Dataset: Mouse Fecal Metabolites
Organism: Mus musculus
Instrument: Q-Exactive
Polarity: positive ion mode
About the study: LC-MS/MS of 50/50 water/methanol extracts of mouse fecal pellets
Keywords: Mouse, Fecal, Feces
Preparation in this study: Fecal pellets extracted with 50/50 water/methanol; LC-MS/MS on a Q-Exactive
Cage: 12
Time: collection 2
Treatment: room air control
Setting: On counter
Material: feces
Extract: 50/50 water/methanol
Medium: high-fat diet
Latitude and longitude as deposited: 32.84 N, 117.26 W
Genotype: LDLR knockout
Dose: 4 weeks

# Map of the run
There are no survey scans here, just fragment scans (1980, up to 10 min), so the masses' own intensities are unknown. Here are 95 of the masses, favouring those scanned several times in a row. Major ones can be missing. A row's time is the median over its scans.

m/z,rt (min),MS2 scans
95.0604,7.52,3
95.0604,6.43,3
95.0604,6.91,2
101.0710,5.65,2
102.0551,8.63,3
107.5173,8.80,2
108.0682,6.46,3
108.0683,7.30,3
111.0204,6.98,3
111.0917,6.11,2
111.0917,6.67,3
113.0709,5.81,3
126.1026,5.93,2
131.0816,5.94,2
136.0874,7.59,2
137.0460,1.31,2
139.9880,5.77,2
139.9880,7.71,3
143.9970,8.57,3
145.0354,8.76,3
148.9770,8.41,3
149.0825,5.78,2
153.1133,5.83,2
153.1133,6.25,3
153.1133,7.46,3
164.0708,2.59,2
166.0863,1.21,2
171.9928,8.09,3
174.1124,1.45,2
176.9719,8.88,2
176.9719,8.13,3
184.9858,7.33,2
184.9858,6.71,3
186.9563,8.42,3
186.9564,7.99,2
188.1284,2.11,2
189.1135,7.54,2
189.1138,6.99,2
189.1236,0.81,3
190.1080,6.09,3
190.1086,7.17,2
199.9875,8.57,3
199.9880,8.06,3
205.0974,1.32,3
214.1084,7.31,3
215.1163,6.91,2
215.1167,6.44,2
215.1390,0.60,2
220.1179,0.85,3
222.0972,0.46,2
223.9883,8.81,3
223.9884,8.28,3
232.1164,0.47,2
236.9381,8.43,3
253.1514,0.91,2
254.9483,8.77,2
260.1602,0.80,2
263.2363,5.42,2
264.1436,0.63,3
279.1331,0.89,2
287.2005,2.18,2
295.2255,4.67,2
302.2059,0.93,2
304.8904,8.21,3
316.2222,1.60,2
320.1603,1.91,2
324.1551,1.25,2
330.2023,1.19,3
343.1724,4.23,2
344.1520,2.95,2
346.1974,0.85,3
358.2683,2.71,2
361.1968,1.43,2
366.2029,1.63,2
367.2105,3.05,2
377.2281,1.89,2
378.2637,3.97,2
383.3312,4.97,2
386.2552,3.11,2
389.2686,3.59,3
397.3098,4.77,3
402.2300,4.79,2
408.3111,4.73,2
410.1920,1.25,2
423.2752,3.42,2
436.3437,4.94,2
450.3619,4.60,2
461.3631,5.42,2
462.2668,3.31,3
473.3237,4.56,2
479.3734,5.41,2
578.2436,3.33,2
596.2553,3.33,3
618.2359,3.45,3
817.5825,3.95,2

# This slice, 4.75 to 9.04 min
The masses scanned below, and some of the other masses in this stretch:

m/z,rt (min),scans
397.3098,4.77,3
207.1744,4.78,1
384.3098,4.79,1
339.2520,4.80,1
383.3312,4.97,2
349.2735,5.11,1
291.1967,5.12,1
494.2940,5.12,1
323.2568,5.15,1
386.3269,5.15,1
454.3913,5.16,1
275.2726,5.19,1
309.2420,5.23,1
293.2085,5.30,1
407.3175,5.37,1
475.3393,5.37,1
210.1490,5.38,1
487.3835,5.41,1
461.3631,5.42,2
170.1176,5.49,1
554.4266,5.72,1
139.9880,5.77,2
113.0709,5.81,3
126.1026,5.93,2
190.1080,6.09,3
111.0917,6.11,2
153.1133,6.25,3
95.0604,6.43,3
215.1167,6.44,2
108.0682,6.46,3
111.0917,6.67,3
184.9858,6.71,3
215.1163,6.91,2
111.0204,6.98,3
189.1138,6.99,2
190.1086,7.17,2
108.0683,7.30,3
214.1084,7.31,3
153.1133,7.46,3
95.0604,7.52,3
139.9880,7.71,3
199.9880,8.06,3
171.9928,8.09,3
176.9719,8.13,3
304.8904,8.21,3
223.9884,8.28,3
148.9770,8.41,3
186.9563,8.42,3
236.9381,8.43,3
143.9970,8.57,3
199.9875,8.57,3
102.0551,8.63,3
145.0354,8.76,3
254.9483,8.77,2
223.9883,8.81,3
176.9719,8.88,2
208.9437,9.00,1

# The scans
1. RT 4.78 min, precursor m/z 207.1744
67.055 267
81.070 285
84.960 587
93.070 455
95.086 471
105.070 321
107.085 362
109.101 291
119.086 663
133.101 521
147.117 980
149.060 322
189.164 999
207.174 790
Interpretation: The ion is C14H23O+.
Peak formulas, by exact mass:
- 67.055 C5H7+ loss of C9H16O
- 81.070 C6H9+ loss of C8H14O
- 93.070 C7H9+ loss of C7H14O
- 95.086 C7H11+ loss of C7H12O
- 105.070 C8H9+ loss of C6H14O
- 107.085 C8H11+ loss of C6H12O
- 109.101 C8H13+ loss of C6H10O
- 119.086 C9H11+ loss of C5H12O
- 133.101 C10H13+ loss of C4H10O
- 147.117 C11H15+ loss of C3H8O
- 189.164 C14H21+ loss of H2O
- 207.174 precursor

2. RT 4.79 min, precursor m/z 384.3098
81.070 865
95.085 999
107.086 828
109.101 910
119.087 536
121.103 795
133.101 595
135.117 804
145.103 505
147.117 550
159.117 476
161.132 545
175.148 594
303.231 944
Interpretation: C22H42NO4+; most likely C22H38O4 as [M+NH4]+. No structure assigned.
Peak formulas, by exact mass:
- 81.070 C6H9+
- 95.085 C7H11+
- 107.086 C8H11+
- 109.101 C8H13+
- 133.101 C10H13+
- 135.117 C10H15+
- 147.117 C11H15+
- 159.117 C12H15+
- 161.132 C12H17+
- 175.148 C13H19+
- 303.231 C20H31O2+

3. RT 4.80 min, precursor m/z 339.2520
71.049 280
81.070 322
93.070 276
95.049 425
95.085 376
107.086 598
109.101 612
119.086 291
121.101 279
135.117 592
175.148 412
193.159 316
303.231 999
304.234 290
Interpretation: C20H35O4+; most likely C20H34O4 as [M+H]+. No structure assigned.
Peak formulas, by exact mass:
- 71.049 C4H7O+
- 81.070 C6H9+
- 93.070 C7H9+
- 95.049 C6H7O+
- 95.085 C7H11+
- 107.086 C8H11+
- 109.101 C8H13+
- 119.086 C9H11+
- 121.101 C9H13+
- 135.117 C10H15+
- 175.148 C13H19+ loss of C7H16O4
- 193.159 C13H21O+ loss of C7H14O3
- 303.231 C20H31O2+ loss of 2 H2O

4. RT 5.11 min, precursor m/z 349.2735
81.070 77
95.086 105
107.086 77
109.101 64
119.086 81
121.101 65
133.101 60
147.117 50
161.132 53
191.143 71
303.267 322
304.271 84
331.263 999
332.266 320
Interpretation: C22H37O3+; most likely C22H36O3 as [M+H]+. No structure assigned.
Peak formulas, by exact mass:
- 81.070 C6H9+
- 95.086 C7H11+
- 107.086 C8H11+
- 109.101 C8H13+
- 119.086 C9H11+
- 121.101 C9H13+
- 133.101 C10H13+
- 147.117 C11H15+
- 161.132 C12H17+ loss of C10H20O3
- 191.143 C13H19O+ loss of C9H18O2
- 303.267 C21H35O+ loss of CH2O2
- 331.263 C22H35O2+ loss of H2O

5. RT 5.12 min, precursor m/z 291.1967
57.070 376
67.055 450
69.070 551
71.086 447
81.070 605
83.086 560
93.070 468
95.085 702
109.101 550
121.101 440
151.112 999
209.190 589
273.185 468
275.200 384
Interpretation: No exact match. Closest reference: FA 18:4 ([M+H]+ 277.2162), shifted by +13.9793 (+O -H2). That gives C18H26O3 ([M+H]+). Probably CH2 oxidized to a carbonyl; the site is not known. The formula is firmer than the structure.
Peak formulas, by exact mass:
- 57.070 C4H9+
- 67.055 C5H7+
- 69.070 C5H9+
- 71.086 C5H11+
- 81.070 C6H9+
- 83.086 C6H11+
- 93.070 C7H9+ loss of C11H18O3
- 95.085 C7H11+ loss of C11H16O3
- 109.101 C8H13+ loss of C10H14O3
- 121.101 C9H13+ loss of C9H14O3
- 151.112 C10H15O+ loss of C8H12O2
- 273.185 C18H25O2+ loss of H2O

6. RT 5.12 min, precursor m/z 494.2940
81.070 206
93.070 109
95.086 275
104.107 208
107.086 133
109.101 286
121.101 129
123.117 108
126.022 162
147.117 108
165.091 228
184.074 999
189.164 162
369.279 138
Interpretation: Tentative formulas, best first: C27H44NO5S+, score 0.53. Under C27H44NO5S+: peaks explained: 369.279 C25H37O2+, 189.164 C14H21+, 165.091 C10H13O2+, 147.117 C11H15+, 126.022 C2H8NO3S+, 123.117 C9H15+, 121.101 C9H13+, 109.101 C8H13+, 107.086 C8H11+, 104.107 C5H14NO+, 95.086 C7H11+, 93.070 C7H9+, 81.070 C6H9+. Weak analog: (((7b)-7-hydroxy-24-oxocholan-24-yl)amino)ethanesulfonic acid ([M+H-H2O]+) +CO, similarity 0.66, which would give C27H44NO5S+.

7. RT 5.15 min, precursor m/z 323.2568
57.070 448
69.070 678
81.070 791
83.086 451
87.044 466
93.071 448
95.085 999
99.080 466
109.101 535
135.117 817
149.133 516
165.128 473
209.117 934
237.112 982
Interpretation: C20H35O3+; most likely C20H34O3 as [M+H]+. No structure assigned.
Peak formulas, by exact mass:
- 57.070 C4H9+
- 69.070 C5H9+
- 81.070 C6H9+
- 83.086 C6H11+
- 87.044 C4H7O2+
- 93.071 C7H9+
- 95.085 C7H11+
- 99.080 C6H11O+
- 109.101 C8H13+
- 135.117 C10H15+ loss of C10H20O3
- 149.133 C11H17+ loss of C9H18O3
- 165.128 C11H17O+ loss of C9H18O2
- 209.117 C12H17O3+ loss of C8H18

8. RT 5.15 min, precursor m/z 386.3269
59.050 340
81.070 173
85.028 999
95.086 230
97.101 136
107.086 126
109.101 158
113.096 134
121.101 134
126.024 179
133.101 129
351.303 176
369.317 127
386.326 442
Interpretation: The ion is C22H44NO4+. Likely class: Fatty Acyls.
Peak formulas, by exact mass:
- 59.050 C3H7O+
- 81.070 C6H9+
- 85.028 C4H5O2+
- 95.086 C7H11+
- 97.101 C7H13+
- 107.086 C8H11+
- 109.101 C8H13+
- 113.096 C7H13O+
- 121.101 C9H13+
- 133.101 C10H13+
- 386.326 precursor

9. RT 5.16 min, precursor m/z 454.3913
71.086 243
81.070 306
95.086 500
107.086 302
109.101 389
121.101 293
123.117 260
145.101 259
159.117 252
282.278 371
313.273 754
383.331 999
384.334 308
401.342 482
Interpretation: The ion is C27H52NO4+.
Peak formulas, by exact mass:
- 71.086 C5H11+
- 81.070 C6H9+
- 95.086 C7H11+
- 107.086 C8H11+
- 109.101 C8H13+
- 121.101 C9H13+
- 123.117 C9H15+
- 145.101 C11H13+
- 159.117 C12H15+
- 282.278 C18H36NO+ loss of C9H16O3
- 313.273 C19H37O3+ loss of C8H15NO
- 383.331 C27H43O+
- 401.342 C27H45O2+ loss of 2 H2O + NH3

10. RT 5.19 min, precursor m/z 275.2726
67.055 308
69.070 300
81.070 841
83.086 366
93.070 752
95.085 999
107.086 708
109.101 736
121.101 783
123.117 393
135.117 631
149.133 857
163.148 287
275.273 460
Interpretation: The ion is C20H35+.
Peak formulas, by exact mass:
- 67.055 C5H7+
- 69.070 C5H9+
- 81.070 C6H9+ loss of C14H26
- 83.086 C6H11+ loss of C14H24
- 93.070 C7H9+ loss of C13H26
- 95.085 C7H11+ loss of C13H24
- 107.086 C8H11+ loss of C12H24
- 109.101 C8H13+ loss of C12H22
- 121.101 C9H13+ loss of C11H22
- 123.117 C9H15+ loss of C11H20
- 135.117 C10H15+ loss of C10H20
- 149.133 C11H17+ loss of C9H18
- 163.148 C12H19+ loss of C8H16
- 275.273 precursor

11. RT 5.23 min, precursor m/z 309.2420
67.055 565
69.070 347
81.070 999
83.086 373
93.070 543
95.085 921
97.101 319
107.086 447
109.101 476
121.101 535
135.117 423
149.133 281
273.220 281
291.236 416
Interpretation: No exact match. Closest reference: FA 20:3 ([M+H]+ 307.2632), shifted by +1.9793 (+O -CH2). Formula C19H32O3, [M+H]+. The scaffold is a hypothesis.
Peak formulas, by exact mass:
- 67.055 C5H7+
- 69.070 C5H9+
- 81.070 C6H9+
- 83.086 C6H11+
- 93.070 C7H9+
- 95.085 C7H11+
- 97.101 C7H13+
- 107.086 C8H11+
- 109.101 C8H13+
- 121.101 C9H13+ loss of C10H20O3
- 135.117 C10H15+ loss of C9H18O3
- 149.133 C11H17+ loss of C8H16O3
- 273.220 C19H29O+ loss of 2 H2O

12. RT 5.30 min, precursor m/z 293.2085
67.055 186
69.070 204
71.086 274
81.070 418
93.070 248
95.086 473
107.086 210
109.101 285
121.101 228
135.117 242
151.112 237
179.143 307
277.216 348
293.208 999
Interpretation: The ion is C16H30NaO3+. Another ion of the same compound would help confirm this.
Peak formulas, by exact mass:
- 67.055 C5H7+
- 69.070 C5H9+
- 71.086 C5H11+
- 81.070 C6H9+
- 93.070 C7H9+
- 95.086 C7H11+ loss of C9H19NaO3
- 107.086 C8H11+
- 109.101 C8H13+ loss of C8H17NaO3
- 121.101 C9H13+
- 135.117 C10H15+
- 151.112 C10H15O+
- 179.143 C12H19O+
- 293.208 precursor

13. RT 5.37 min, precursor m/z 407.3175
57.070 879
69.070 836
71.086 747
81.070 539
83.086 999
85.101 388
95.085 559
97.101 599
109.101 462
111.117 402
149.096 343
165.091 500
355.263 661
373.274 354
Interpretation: Best ion formula, uncertain: C25H43O4+.
Peak formulas, by exact mass:
- 57.070 C4H9+
- 69.070 C5H9+
- 71.086 C5H11+
- 81.070 C6H9+
- 83.086 C6H11+
- 85.101 C6H13+
- 95.085 C7H11+
- 97.101 C7H13+
- 109.101 C8H13+
- 111.117 C8H15+
- 149.096 C10H13O+
- 165.091 C10H13O2+
- 355.263 C24H35O2+
- 373.274 C24H37O3+

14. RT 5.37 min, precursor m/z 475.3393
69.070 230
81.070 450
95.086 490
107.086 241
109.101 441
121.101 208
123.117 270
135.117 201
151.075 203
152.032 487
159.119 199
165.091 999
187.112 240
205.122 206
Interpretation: Low-mass fragments fit 135.117 C10H15+, 123.117 C9H15+, 121.101 C9H13+, 109.101 C8H13+, 107.086 C8H11+, 95.086 C7H11+, 81.070 C6H9+, 69.070 C5H9+.

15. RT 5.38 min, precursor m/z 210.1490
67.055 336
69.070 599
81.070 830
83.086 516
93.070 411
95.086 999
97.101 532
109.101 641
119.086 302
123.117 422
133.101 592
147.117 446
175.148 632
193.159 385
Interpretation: The ion is C12H20NO2+.
Peak formulas, by exact mass:
- 67.055 C5H7+ loss of C7H13NO2
- 69.070 C5H9+ loss of C7H11NO2
- 81.070 C6H9+ loss of C6H11NO2
- 83.086 C6H11+ loss of C6H9NO2
- 93.070 C7H9+ loss of C5H11NO2
- 95.086 C7H11+ loss of C5H9NO2
- 97.101 C7H13+ loss of C5H7NO2
- 109.101 C8H13+ loss of C4H7NO2
- 119.086 C9H11+ loss of C3H9NO2
- 123.117 C9H15+ loss of C3H5NO2
- 133.101 C10H13+ loss of C2H7NO2
- 147.117 C11H15+ loss of CH5NO2

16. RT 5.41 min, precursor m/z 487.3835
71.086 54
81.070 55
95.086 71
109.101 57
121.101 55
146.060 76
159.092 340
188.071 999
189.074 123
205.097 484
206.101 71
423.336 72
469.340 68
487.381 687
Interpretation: Low-mass fragments fit 159.092 C10H11N2+, 121.101 C9H13+, 109.101 C8H13+, 95.086 C7H11+, 81.070 C6H9+, 71.086 C5H11+. Possible markers: 159.092 (tryptophan immonium).

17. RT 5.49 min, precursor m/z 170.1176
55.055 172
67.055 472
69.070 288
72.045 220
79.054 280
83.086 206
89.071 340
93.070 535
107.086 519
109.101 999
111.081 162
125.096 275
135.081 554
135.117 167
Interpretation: Best ion formula, uncertain: C9H16NO2+.
Peak formulas, by exact mass:
- 55.055 C4H7+ loss of C5H9NO2
- 67.055 C5H7+ loss of C4H9NO2
- 69.070 C5H9+ loss of C4H7NO2
- 72.045 C3H6NO+ loss of C6H10O
- 79.054 C6H7+ loss of C3H9NO2
- 83.086 C6H11+ loss of C3H5NO2
- 93.070 C7H9+ loss of C2H7NO2
- 107.086 C8H11+ loss of CH5NO2
- 109.101 C8H13+ loss of CH3NO2
- 111.081 C7H11O+ loss of C2H5NO
- 125.096 C8H13O+ loss of CH3NO
- 135.081 C9H11O+ loss of H2O + NH3

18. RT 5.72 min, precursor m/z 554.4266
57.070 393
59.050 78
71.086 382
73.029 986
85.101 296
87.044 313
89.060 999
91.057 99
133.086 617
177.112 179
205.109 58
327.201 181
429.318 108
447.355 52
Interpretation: C28H60NO9+; most likely C28H56O9 as [M+NH4]+. No structure assigned.
Possible structures for C28H56O9 [M+NH4]+ (probability):
- CCCCCCCCCCCCCC(=O)OCCOCCOCCOCCOCCOCCOCCO (0.25)
- other (0.75)
Peak formulas, by exact mass:
- 57.070 C4H9+
- 59.050 C3H7O+
- 71.086 C5H11+
- 73.029 C3H5O2+
- 85.101 C6H13+
- 87.044 C4H7O2+
- 89.060 C4H9O2+
- 133.086 C6H13O3+
- 177.112 C8H17O4+
- 327.201 C14H31O8+

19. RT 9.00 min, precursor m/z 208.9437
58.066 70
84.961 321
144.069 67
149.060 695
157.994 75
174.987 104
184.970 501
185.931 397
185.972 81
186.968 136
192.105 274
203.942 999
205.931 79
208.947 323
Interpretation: Reads as inorganic or metal-containing ion.

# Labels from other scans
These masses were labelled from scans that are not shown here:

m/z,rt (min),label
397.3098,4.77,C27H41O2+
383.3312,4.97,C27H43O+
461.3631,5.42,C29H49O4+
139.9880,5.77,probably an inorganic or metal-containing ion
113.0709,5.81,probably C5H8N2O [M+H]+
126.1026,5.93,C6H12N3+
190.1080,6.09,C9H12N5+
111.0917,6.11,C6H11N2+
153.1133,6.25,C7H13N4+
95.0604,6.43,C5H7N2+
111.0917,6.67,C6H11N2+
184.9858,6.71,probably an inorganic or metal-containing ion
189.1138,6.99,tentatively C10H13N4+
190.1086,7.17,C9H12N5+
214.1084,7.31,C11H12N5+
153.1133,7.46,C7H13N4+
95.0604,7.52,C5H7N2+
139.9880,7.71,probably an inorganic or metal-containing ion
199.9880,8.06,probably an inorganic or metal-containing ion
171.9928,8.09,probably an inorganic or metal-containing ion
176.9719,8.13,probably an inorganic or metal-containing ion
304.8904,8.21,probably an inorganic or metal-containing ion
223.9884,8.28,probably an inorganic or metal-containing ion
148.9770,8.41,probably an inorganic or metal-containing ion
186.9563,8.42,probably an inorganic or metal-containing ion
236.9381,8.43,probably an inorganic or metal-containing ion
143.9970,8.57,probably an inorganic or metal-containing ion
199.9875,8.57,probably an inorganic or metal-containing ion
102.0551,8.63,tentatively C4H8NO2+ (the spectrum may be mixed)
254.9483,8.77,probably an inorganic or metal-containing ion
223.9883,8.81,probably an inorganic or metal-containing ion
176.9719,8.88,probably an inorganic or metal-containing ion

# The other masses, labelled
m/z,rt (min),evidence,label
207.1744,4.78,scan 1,C14H23O+
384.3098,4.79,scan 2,probably C22H38O4 [M+NH4]+
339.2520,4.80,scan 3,probably C20H34O4 [M+H]+
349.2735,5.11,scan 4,probably C22H36O3 [M+H]+
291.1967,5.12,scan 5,probably C18H26O3 [M+H]+
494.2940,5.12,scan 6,not assigned
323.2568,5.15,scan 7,probably C20H34O3 [M+H]+
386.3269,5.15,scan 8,C22H44NO4+
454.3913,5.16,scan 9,C27H52NO4+
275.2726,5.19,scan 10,C20H35+
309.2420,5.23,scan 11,probably C19H32O3 [M+H]+
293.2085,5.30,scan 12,probably C16H30NaO3+
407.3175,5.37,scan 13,tentatively C25H43O4+
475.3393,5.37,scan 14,not assigned
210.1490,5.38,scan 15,C12H20NO2+
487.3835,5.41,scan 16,not assigned
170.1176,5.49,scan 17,tentatively C9H16NO2+
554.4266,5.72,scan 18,probably C28H56O9 [M+NH4]+
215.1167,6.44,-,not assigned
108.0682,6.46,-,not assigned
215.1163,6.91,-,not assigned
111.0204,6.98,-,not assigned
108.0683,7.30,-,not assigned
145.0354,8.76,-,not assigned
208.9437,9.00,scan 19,probably an inorganic or metal-containing ion